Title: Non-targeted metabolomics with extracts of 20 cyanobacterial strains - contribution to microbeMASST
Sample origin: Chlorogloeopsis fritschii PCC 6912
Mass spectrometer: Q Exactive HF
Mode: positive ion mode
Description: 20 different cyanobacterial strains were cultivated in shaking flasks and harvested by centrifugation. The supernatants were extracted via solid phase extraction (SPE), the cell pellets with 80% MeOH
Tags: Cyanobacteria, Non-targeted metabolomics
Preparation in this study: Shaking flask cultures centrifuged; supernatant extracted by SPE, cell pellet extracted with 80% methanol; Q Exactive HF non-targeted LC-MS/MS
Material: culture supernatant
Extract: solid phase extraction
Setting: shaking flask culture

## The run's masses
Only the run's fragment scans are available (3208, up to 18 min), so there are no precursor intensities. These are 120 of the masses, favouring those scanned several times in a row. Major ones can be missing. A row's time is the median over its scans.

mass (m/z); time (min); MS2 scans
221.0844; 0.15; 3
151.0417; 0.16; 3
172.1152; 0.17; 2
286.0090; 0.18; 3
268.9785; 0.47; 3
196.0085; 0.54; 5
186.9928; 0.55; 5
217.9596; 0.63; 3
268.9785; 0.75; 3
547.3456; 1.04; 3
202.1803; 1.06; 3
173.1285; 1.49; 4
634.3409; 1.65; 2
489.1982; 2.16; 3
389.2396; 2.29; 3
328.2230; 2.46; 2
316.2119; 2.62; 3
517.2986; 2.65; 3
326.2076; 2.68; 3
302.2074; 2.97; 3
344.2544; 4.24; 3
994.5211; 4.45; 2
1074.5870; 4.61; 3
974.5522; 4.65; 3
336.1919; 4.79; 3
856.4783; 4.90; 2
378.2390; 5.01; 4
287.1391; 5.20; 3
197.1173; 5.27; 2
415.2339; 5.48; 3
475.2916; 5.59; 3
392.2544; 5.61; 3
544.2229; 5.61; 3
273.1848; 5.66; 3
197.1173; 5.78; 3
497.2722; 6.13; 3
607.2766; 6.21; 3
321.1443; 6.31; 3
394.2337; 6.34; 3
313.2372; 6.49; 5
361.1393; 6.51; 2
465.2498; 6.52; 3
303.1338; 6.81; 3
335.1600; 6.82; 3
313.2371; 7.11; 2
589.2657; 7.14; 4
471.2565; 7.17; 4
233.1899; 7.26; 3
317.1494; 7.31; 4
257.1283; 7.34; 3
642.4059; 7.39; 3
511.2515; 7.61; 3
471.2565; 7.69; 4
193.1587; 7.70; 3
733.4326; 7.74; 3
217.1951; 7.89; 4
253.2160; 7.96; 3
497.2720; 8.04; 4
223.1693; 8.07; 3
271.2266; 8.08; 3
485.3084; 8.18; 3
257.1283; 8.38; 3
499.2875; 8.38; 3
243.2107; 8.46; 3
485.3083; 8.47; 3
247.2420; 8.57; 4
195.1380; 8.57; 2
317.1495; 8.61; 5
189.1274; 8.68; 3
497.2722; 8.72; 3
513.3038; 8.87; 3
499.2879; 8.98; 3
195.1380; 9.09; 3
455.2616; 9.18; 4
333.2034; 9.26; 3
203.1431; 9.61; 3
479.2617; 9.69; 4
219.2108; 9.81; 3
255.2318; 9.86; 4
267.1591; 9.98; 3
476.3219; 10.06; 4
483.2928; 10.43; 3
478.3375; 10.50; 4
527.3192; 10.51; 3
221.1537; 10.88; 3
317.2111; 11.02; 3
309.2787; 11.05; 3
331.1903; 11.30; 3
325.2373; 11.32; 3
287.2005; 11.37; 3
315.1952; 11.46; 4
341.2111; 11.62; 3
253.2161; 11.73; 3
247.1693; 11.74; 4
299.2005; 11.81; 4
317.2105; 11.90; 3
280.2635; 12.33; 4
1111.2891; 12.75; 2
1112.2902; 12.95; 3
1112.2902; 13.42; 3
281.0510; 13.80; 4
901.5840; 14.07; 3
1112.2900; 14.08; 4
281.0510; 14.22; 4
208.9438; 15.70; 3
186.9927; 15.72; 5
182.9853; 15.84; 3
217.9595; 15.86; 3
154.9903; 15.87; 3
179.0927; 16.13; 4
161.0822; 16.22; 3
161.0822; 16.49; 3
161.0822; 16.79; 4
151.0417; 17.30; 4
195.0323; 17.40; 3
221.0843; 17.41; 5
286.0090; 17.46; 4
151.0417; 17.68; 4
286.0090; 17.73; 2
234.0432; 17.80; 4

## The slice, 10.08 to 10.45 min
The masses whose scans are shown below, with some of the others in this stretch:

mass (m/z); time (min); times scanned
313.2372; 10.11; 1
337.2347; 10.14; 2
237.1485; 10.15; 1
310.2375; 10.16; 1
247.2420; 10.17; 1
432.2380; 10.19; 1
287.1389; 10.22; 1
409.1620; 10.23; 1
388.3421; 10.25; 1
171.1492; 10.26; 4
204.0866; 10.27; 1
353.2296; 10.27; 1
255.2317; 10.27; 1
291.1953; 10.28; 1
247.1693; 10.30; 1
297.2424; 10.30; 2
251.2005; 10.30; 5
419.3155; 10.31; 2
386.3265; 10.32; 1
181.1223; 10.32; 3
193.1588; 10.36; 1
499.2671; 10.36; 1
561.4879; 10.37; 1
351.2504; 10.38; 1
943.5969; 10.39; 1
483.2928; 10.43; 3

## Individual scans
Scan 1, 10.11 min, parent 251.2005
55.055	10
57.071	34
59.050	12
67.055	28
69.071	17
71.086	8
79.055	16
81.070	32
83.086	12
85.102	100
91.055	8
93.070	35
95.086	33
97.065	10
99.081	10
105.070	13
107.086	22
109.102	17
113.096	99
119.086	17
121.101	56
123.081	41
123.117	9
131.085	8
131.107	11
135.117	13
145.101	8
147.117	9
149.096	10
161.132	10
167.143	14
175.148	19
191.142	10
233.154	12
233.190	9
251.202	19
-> Composition C16H27O2+; not identified further.
Peak assignments: 251.202: C16H27O2+ precursor | 233.190: C16H25O+ | 175.148: C13H19+ | 167.143: C11H19O+ | 161.132: C12H17+ | 149.096: C10H13O+ | 147.117: C11H15+ | 135.117: C10H15+ | 131.107: C7H15O2+ | 131.085: C10H11+ | 123.117: C9H15+ | 123.081: C8H11O+ | 121.101: C9H13+ | 119.086: C9H11+ | 113.096: C7H13O+ | 109.102: C8H13+ | 107.086: C8H11+ | 105.070: C8H9+ | 99.081: C6H11O+ | 97.065: C6H9O+ | 95.086: C7H11+ | 93.070: C7H9+ | 91.055: C7H7+ | 85.102: C6H13+ | 83.086: C6H11+ | 81.070: C6H9+ | 79.055: C6H7+ | 71.086: C5H11+ | 69.071: C5H9+ | 67.055: C5H7+ | 59.050: C3H7O+ | 57.071: C4H9+ | 55.055: C4H7+

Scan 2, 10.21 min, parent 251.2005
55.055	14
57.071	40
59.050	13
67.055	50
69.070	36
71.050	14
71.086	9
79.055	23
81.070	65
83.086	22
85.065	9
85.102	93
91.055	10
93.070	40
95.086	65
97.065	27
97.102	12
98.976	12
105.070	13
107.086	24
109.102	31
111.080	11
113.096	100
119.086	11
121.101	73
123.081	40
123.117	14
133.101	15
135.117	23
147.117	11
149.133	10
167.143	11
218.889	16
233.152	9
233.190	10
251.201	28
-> Composition C16H27O2+; not identified further.
Peak assignments: 251.201: C16H27O2+ precursor | 233.190: C16H25O+ | 167.143: C11H19O+ | 149.133: C11H17+ | 147.117: C11H15+ | 135.117: C10H15+ | 133.101: C10H13+ | 123.117: C9H15+ | 123.081: C8H11O+ | 121.101: C9H13+ | 119.086: C9H11+ | 113.096: C7H13O+ | 111.080: C7H11O+ | 109.102: C8H13+ | 107.086: C8H11+ | 105.070: C8H9+ | 97.102: C7H13+ | 97.065: C6H9O+ | 95.086: C7H11+ | 93.070: C7H9+ | 91.055: C7H7+ | 85.102: C6H13+ | 85.065: C5H9O+ | 83.086: C6H11+ | 81.070: C6H9+ | 79.055: C6H7+ | 71.086: C5H11+ | 71.050: C4H7O+ | 69.070: C5H9+ | 67.055: C5H7+ | 59.050: C3H7O+ | 57.071: C4H9+ | 55.055: C4H7+

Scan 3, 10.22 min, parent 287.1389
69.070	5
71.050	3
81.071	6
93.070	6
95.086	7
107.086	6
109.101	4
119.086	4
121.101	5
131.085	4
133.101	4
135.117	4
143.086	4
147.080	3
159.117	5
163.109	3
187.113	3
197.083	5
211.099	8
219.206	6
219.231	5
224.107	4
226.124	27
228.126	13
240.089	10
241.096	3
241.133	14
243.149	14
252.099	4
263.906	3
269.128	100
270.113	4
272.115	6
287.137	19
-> Likely formula C16H18N2O3 ([M+H]+, ion C16H19N2O3+).
Peak assignments: 287.137: C16H19N2O3+ precursor | 270.113: C16H16NO3+ | 269.128: C16H17N2O2+ | 243.149: C15H19N2O+ | 241.133: C15H17N2O+ | 228.126: C14H16N2O+• | 224.107: C15H14NO+ | 159.117: C12H15+ | 131.085: C10H11+ | 121.101: C9H13+ | 119.086: C9H11+ | 107.086: C8H11+ | 95.086: C7H11+ | 93.070: C7H9+ | 81.071: C6H9+ | 69.070: C5H9+

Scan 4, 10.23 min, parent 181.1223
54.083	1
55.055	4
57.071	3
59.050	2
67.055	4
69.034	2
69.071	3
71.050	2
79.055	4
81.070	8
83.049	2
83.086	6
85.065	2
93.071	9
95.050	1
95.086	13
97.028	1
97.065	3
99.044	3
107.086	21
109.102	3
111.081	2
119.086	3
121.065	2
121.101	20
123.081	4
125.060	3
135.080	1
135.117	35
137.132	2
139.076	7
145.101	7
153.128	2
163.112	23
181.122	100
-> [M+H]+ of Dihydroactinidiolide (C11H16O2); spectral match. CC1(C)CCCC2(C)OC(=O)C=C12.
Peak assignments: 181.122: C11H17O2+ precursor | 163.112: C11H15O+ | 153.128: C10H17O+ | 145.101: C11H13+ | 139.076: C8H11O2+ | 137.132: C10H17+ | 135.117: C10H15+ | 125.060: C7H9O2+ | 123.081: C8H11O+ | 121.101: C9H13+ | 121.065: C8H9O+ | 119.086: C9H11+ | 109.102: C8H13+ | 107.086: C8H11+ | 97.065: C6H9O+ | 95.086: C7H11+ | 93.071: C7H9+ | 83.086: C6H11+ | 81.070: C6H9+ | 79.055: C6H7+ | 69.071: C5H9+ | 69.034: C4H5O+ | 67.055: C5H7+ | 59.050: C3H7O+ | 57.071: C4H9+ | 55.055: C4H7+

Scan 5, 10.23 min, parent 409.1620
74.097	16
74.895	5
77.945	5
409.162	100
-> Composition C22H26NaO6+; not identified further. Another ion of the same compound would help confirm this.

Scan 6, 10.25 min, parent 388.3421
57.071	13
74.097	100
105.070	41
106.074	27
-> Ion formula probably C22H46NO4+.
Peak assignments: 105.070: C8H9+ | 74.097: C4H12N+ | 57.071: C4H9+

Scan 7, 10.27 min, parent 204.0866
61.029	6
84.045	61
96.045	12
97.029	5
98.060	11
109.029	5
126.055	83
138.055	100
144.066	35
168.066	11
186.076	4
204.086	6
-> N-acetylglucosamine, C8H15NO6, [M+H-H2O]+, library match (level 2). SMILES CC(O)=NC1C(O)OC(CO)C(O)C1O.
Peak assignments: 204.086: C8H14NO5+ precursor | 186.076: C8H12NO4+ | 168.066: C8H10NO3+ | 144.066: C6H10NO3+ | 138.055: C7H8NO2+ | 126.055: C6H8NO2+ | 109.029: C6H5O2+ | 98.060: C5H8NO+ | 97.029: C5H5O2+ | 96.045: C5H6NO+ | 84.045: C4H6NO+ | 61.029: C2H5O2+

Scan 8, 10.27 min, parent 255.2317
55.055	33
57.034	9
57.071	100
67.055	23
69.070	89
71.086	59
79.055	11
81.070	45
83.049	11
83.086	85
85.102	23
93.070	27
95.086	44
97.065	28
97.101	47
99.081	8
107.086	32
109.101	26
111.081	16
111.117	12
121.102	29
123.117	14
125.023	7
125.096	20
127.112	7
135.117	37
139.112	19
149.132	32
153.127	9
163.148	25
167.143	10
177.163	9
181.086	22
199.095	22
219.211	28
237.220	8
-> Composition C16H31O2+; not identified further. Class: Fatty Acyls.
Peak assignments: 219.211: C16H27+ | 167.143: C11H19O+ | 139.112: C9H15O+ | 135.117: C10H15+ | 127.112: C8H15O+ | 125.096: C8H13O+ | 123.117: C9H15+ | 121.102: C9H13+ | 111.117: C8H15+ | 111.081: C7H11O+ | 109.101: C8H13+ | 107.086: C8H11+ | 99.081: C6H11O+ | 97.101: C7H13+ | 97.065: C6H9O+ | 95.086: C7H11+ | 93.070: C7H9+ | 85.102: C6H13+ | 83.086: C6H11+ | 83.049: C5H7O+ | 81.070: C6H9+ | 79.055: C6H7+ | 71.086: C5H11+ | 69.070: C5H9+ | 67.055: C5H7+ | 57.071: C4H9+ | 57.034: C3H5O+ | 55.055: C4H7+

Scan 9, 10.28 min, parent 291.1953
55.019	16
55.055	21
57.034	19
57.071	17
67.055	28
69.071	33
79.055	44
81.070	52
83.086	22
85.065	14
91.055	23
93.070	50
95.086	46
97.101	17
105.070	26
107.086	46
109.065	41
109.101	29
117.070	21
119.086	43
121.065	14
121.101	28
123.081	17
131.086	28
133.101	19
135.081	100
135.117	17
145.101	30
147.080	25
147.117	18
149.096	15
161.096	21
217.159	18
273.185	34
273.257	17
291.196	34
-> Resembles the [M+H-H2O]+ spectrum of FA 18:3;O2 (m/z 293.2111); the precursor differs by -H2. That gives C18H27O3+. Treat the relationship as a lead only.
Peak assignments: 291.196: C18H27O3+ precursor | 273.185: C18H25O2+ | 161.096: C11H13O+ | 149.096: C10H13O+ | 147.117: C11H15+ | 147.080: C10H11O+ | 145.101: C11H13+ | 135.117: C10H15+ | 135.081: C9H11O+ | 133.101: C10H13+ | 131.086: C10H11+ | 123.081: C8H11O+ | 121.101: C9H13+ | 121.065: C8H9O+ | 119.086: C9H11+ | 117.070: C9H9+ | 109.101: C8H13+ | 109.065: C7H9O+ | 107.086: C8H11+ | 105.070: C8H9+ | 97.101: C7H13+ | 95.086: C7H11+ | 93.070: C7H9+ | 91.055: C7H7+ | 85.065: C5H9O+ | 83.086: C6H11+ | 81.070: C6H9+ | 79.055: C6H7+ | 69.071: C5H9+ | 67.055: C5H7+ | 57.034: C3H5O+ | 55.055: C4H7+ | 55.019: C3H3O+

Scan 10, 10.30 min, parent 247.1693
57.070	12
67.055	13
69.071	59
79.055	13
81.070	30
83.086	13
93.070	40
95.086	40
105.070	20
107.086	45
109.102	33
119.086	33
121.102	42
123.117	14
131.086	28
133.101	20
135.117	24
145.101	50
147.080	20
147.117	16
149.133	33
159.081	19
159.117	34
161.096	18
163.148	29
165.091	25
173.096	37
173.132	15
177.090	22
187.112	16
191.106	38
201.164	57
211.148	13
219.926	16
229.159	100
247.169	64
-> Composition C16H23O2+; not identified further.
Peak assignments: 247.169: C16H23O2+ precursor | 229.159: C16H21O+ | 211.148: C16H19+ | 201.164: C15H21+ | 191.106: C12H15O2+ | 187.112: C13H15O+ | 173.132: C13H17+ | 173.096: C12H13O+ | 165.091: C10H13O2+ | 163.148: C12H19+ | 161.096: C11H13O+ | 159.117: C12H15+ | 159.081: C11H11O+ | 149.133: C11H17+ | 147.117: C11H15+ | 147.080: C10H11O+ | 145.101: C11H13+ | 135.117: C10H15+ | 133.101: C10H13+ | 131.086: C10H11+ | 123.117: C9H15+ | 121.102: C9H13+ | 119.086: C9H11+ | 109.102: C8H13+ | 107.086: C8H11+ | 105.070: C8H9+ | 95.086: C7H11+ | 93.070: C7H9+ | 83.086: C6H11+ | 81.070: C6H9+ | 79.055: C6H7+ | 69.071: C5H9+ | 67.055: C5H7+ | 57.070: C4H9+

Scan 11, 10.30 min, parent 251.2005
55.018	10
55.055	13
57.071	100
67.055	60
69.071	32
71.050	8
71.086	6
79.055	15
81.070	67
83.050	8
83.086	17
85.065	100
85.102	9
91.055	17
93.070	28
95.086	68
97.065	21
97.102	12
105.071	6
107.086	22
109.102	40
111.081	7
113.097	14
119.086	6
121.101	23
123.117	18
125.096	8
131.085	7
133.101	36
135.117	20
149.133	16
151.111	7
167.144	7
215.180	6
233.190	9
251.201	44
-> Composition C16H27O2+; not identified further.
Peak assignments: 251.201: C16H27O2+ precursor | 233.190: C16H25O+ | 215.180: C16H23+ | 167.144: C11H19O+ | 151.111: C10H15O+ | 149.133: C11H17+ | 135.117: C10H15+ | 133.101: C10H13+ | 131.085: C10H11+ | 125.096: C8H13O+ | 123.117: C9H15+ | 121.101: C9H13+ | 119.086: C9H11+ | 113.097: C7H13O+ | 111.081: C7H11O+ | 109.102: C8H13+ | 107.086: C8H11+ | 105.071: C8H9+ | 97.102: C7H13+ | 97.065: C6H9O+ | 95.086: C7H11+ | 93.070: C7H9+ | 91.055: C7H7+ | 85.102: C6H13+ | 85.065: C5H9O+ | 83.086: C6H11+ | 83.050: C5H7O+ | 81.070: C6H9+ | 79.055: C6H7+ | 71.086: C5H11+ | 71.050: C4H7O+ | 69.071: C5H9+ | 67.055: C5H7+ | 57.071: C4H9+ | 55.055: C4H7+ | 55.018: C3H3O+

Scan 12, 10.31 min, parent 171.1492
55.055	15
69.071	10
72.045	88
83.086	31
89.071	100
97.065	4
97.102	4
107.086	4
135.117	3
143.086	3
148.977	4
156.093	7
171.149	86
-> Likely formula C9H18N2O ([M+H]+, ion C9H19N2O+).
Peak assignments: 171.149: C9H19N2O+ precursor | 107.086: C8H11+ | 89.071: C3H9N2O+ | 83.086: C6H11+ | 72.045: C3H6NO+ | 69.071: C5H9+ | 55.055: C4H7+
Candidates for C9H18N2O [M+H]+, with the chance of each: 3-Cyclohexyl-1,1-dimethylurea, CN(C)C(=O)NC1CCCCC1 (49%) | other (51%)

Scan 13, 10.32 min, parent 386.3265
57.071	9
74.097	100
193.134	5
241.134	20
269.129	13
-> Ion formula probably C22H44NO4+.
Peak assignments: 74.097: C4H12N+ | 57.071: C4H9+

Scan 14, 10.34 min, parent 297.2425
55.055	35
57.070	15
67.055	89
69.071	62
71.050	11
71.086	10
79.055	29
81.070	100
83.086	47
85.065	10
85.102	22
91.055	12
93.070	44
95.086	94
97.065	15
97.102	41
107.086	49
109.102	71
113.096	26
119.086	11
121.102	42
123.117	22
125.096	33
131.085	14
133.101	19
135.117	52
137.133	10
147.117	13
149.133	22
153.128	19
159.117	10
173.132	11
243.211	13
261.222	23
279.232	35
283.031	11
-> A weak lead: FA 18:1;O2, C18H34O4, [M+H-H2O]+.
Peak assignments: 279.232: C18H31O2+ | 261.222: C18H29O+ | 243.211: C18H27+ | 159.117: C12H15+ | 153.128: C10H17O+ | 149.133: C11H17+ | 147.117: C11H15+ | 137.133: C10H17+ | 135.117: C10H15+ | 133.101: C10H13+ | 131.085: C10H11+ | 125.096: C8H13O+ | 123.117: C9H15+ | 121.102: C9H13+ | 119.086: C9H11+ | 113.096: C7H13O+ | 109.102: C8H13+ | 107.086: C8H11+ | 97.102: C7H13+ | 97.065: C6H9O+ | 95.086: C7H11+ | 93.070: C7H9+ | 91.055: C7H7+ | 85.102: C6H13+ | 85.065: C5H9O+ | 83.086: C6H11+ | 81.070: C6H9+ | 79.055: C6H7+ | 71.086: C5H11+ | 71.050: C4H7O+ | 69.071: C5H9+ | 67.055: C5H7+ | 57.070: C4H9+ | 55.055: C4H7+

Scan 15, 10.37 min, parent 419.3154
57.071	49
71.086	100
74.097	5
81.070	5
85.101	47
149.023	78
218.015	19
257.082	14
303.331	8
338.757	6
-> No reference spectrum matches. No confident formula. Fragments with one fitting formula: 149.023 C8H5O3+, 85.101 C6H13+, 74.097 C4H12N+, 71.086 C5H11+. Possible markers: 149.023 (phthalate).

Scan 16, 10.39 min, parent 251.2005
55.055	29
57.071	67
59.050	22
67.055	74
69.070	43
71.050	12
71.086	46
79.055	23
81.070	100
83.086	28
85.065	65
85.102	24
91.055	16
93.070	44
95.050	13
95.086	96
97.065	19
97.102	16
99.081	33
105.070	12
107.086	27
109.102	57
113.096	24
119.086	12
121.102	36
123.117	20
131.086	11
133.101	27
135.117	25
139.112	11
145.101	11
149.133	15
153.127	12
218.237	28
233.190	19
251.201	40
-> Composition C16H27O2+; not identified further.
Peak assignments: 251.201: C16H27O2+ precursor | 233.190: C16H25O+ | 153.127: C10H17O+ | 149.133: C11H17+ | 139.112: C9H15O+ | 135.117: C10H15+ | 133.101: C10H13+ | 131.086: C10H11+ | 123.117: C9H15+ | 121.102: C9H13+ | 119.086: C9H11+ | 113.096: C7H13O+ | 109.102: C8H13+ | 107.086: C8H11+ | 105.070: C8H9+ | 99.081: C6H11O+ | 97.102: C7H13+ | 97.065: C6H9O+ | 95.086: C7H11+ | 95.050: C6H7O+ | 93.070: C7H9+ | 91.055: C7H7+ | 85.102: C6H13+ | 85.065: C5H9O+ | 83.086: C6H11+ | 81.070: C6H9+ | 79.055: C6H7+ | 71.086: C5H11+ | 71.050: C4H7O+ | 69.070: C5H9+ | 67.055: C5H7+ | 59.050: C3H7O+ | 57.071: C4H9+ | 55.055: C4H7+

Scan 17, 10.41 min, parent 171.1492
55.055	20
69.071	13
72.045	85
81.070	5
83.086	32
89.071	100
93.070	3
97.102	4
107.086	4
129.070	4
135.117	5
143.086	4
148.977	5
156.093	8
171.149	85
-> Likely formula C9H18N2O ([M+H]+, ion C9H19N2O+).
Peak assignments: 171.149: C9H19N2O+ precursor | 89.071: C3H9N2O+ | 83.086: C6H11+ | 81.070: C6H9+ | 72.045: C3H6NO+ | 69.071: C5H9+ | 55.055: C4H7+
Candidates for C9H18N2O [M+H]+, with the chance of each: 3-Cyclohexyl-1,1-dimethylurea, CN(C)C(=O)NC1CCCCC1 (49%) | other (51%)

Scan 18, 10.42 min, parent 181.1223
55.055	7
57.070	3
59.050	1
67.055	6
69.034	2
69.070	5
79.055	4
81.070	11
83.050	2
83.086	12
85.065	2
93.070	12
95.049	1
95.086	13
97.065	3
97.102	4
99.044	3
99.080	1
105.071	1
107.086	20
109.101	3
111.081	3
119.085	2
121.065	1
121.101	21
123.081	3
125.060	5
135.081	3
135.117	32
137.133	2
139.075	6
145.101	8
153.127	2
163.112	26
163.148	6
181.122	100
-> Likely Dihydroactinidiolide, CC1(C)CCCC2(C)OC(=O)C=C12 (C11H16O2, [M+H]+).
Peak assignments: 181.122: C11H17O2+ precursor | 163.112: C11H15O+ | 153.127: C10H17O+ | 145.101: C11H13+ | 139.075: C8H11O2+ | 137.133: C10H17+ | 135.117: C10H15+ | 135.081: C9H11O+ | 125.060: C7H9O2+ | 123.081: C8H11O+ | 121.101: C9H13+ | 121.065: C8H9O+ | 119.085: C9H11+ | 111.081: C7H11O+ | 109.101: C8H13+ | 107.086: C8H11+ | 105.071: C8H9+ | 99.080: C6H11O+ | 99.044: C5H7O2+ | 97.102: C7H13+ | 97.065: C6H9O+ | 95.086: C7H11+ | 95.049: C6H7O+ | 93.070: C7H9+ | 85.065: C5H9O+ | 83.086: C6H11+ | 83.050: C5H7O+ | 81.070: C6H9+ | 79.055: C6H7+ | 69.070: C5H9+ | 69.034: C4H5O+ | 67.055: C5H7+ | 59.050: C3H7O+ | 57.070: C4H9+ | 55.055: C4H7+
Candidates for C11H16O2 [M+H]+, with the chance of each: Dihydroactinidiolide, CC1(C)CCCC2(C)OC(=O)C=C12 (81%) | other (19%)

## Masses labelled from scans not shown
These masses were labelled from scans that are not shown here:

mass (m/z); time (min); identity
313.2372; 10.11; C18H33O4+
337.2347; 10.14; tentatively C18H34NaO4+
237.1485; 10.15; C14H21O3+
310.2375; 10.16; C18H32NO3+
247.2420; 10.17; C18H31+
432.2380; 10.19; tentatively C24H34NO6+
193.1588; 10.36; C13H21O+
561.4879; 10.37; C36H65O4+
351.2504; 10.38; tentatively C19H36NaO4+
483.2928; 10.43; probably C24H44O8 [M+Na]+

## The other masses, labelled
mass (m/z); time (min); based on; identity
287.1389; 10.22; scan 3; probably C16H18N2O3 [M+H]+
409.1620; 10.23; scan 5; probably C22H26NaO6+
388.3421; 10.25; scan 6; tentatively C22H46NO4+
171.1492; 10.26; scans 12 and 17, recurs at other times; probably C9H18N2O [M+H]+ (perhaps background, or a peak's tail)
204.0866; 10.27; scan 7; putatively N-acetylglucosamine, C8H15NO6 [M+H-H2O]+
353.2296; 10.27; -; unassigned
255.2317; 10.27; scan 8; C16H31O2+
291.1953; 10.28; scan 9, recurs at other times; C18H27O3+ (perhaps background, or a peak's tail)
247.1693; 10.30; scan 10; C16H23O2+
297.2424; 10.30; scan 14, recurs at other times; tentatively FA 18:1;O2, C18H34O4 [M+H-H2O]+ (perhaps background, or a peak's tail)
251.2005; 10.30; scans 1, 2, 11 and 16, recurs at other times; C16H27O2+ (perhaps background, or a peak's tail)
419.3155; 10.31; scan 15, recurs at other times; unassigned (perhaps background, or a peak's tail)
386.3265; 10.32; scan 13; tentatively C22H44NO4+
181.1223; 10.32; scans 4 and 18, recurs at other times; putatively Dihydroactinidiolide, C11H16O2 [M+H]+ (perhaps background, or a peak's tail)
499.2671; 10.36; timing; probably [M+K]+ of the molecule that gives 483.2928 (C24H44O8)
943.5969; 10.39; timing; probably [2M+Na]+ of the molecule that gives 483.2928 (C24H44O8)

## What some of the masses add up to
- At 10.43 min, 3 masses probably come from one molecule, C24H44O8: 483.2928 [M+Na]+, 499.2671 [M+K]+ and 943.5969 [2M+Na]+.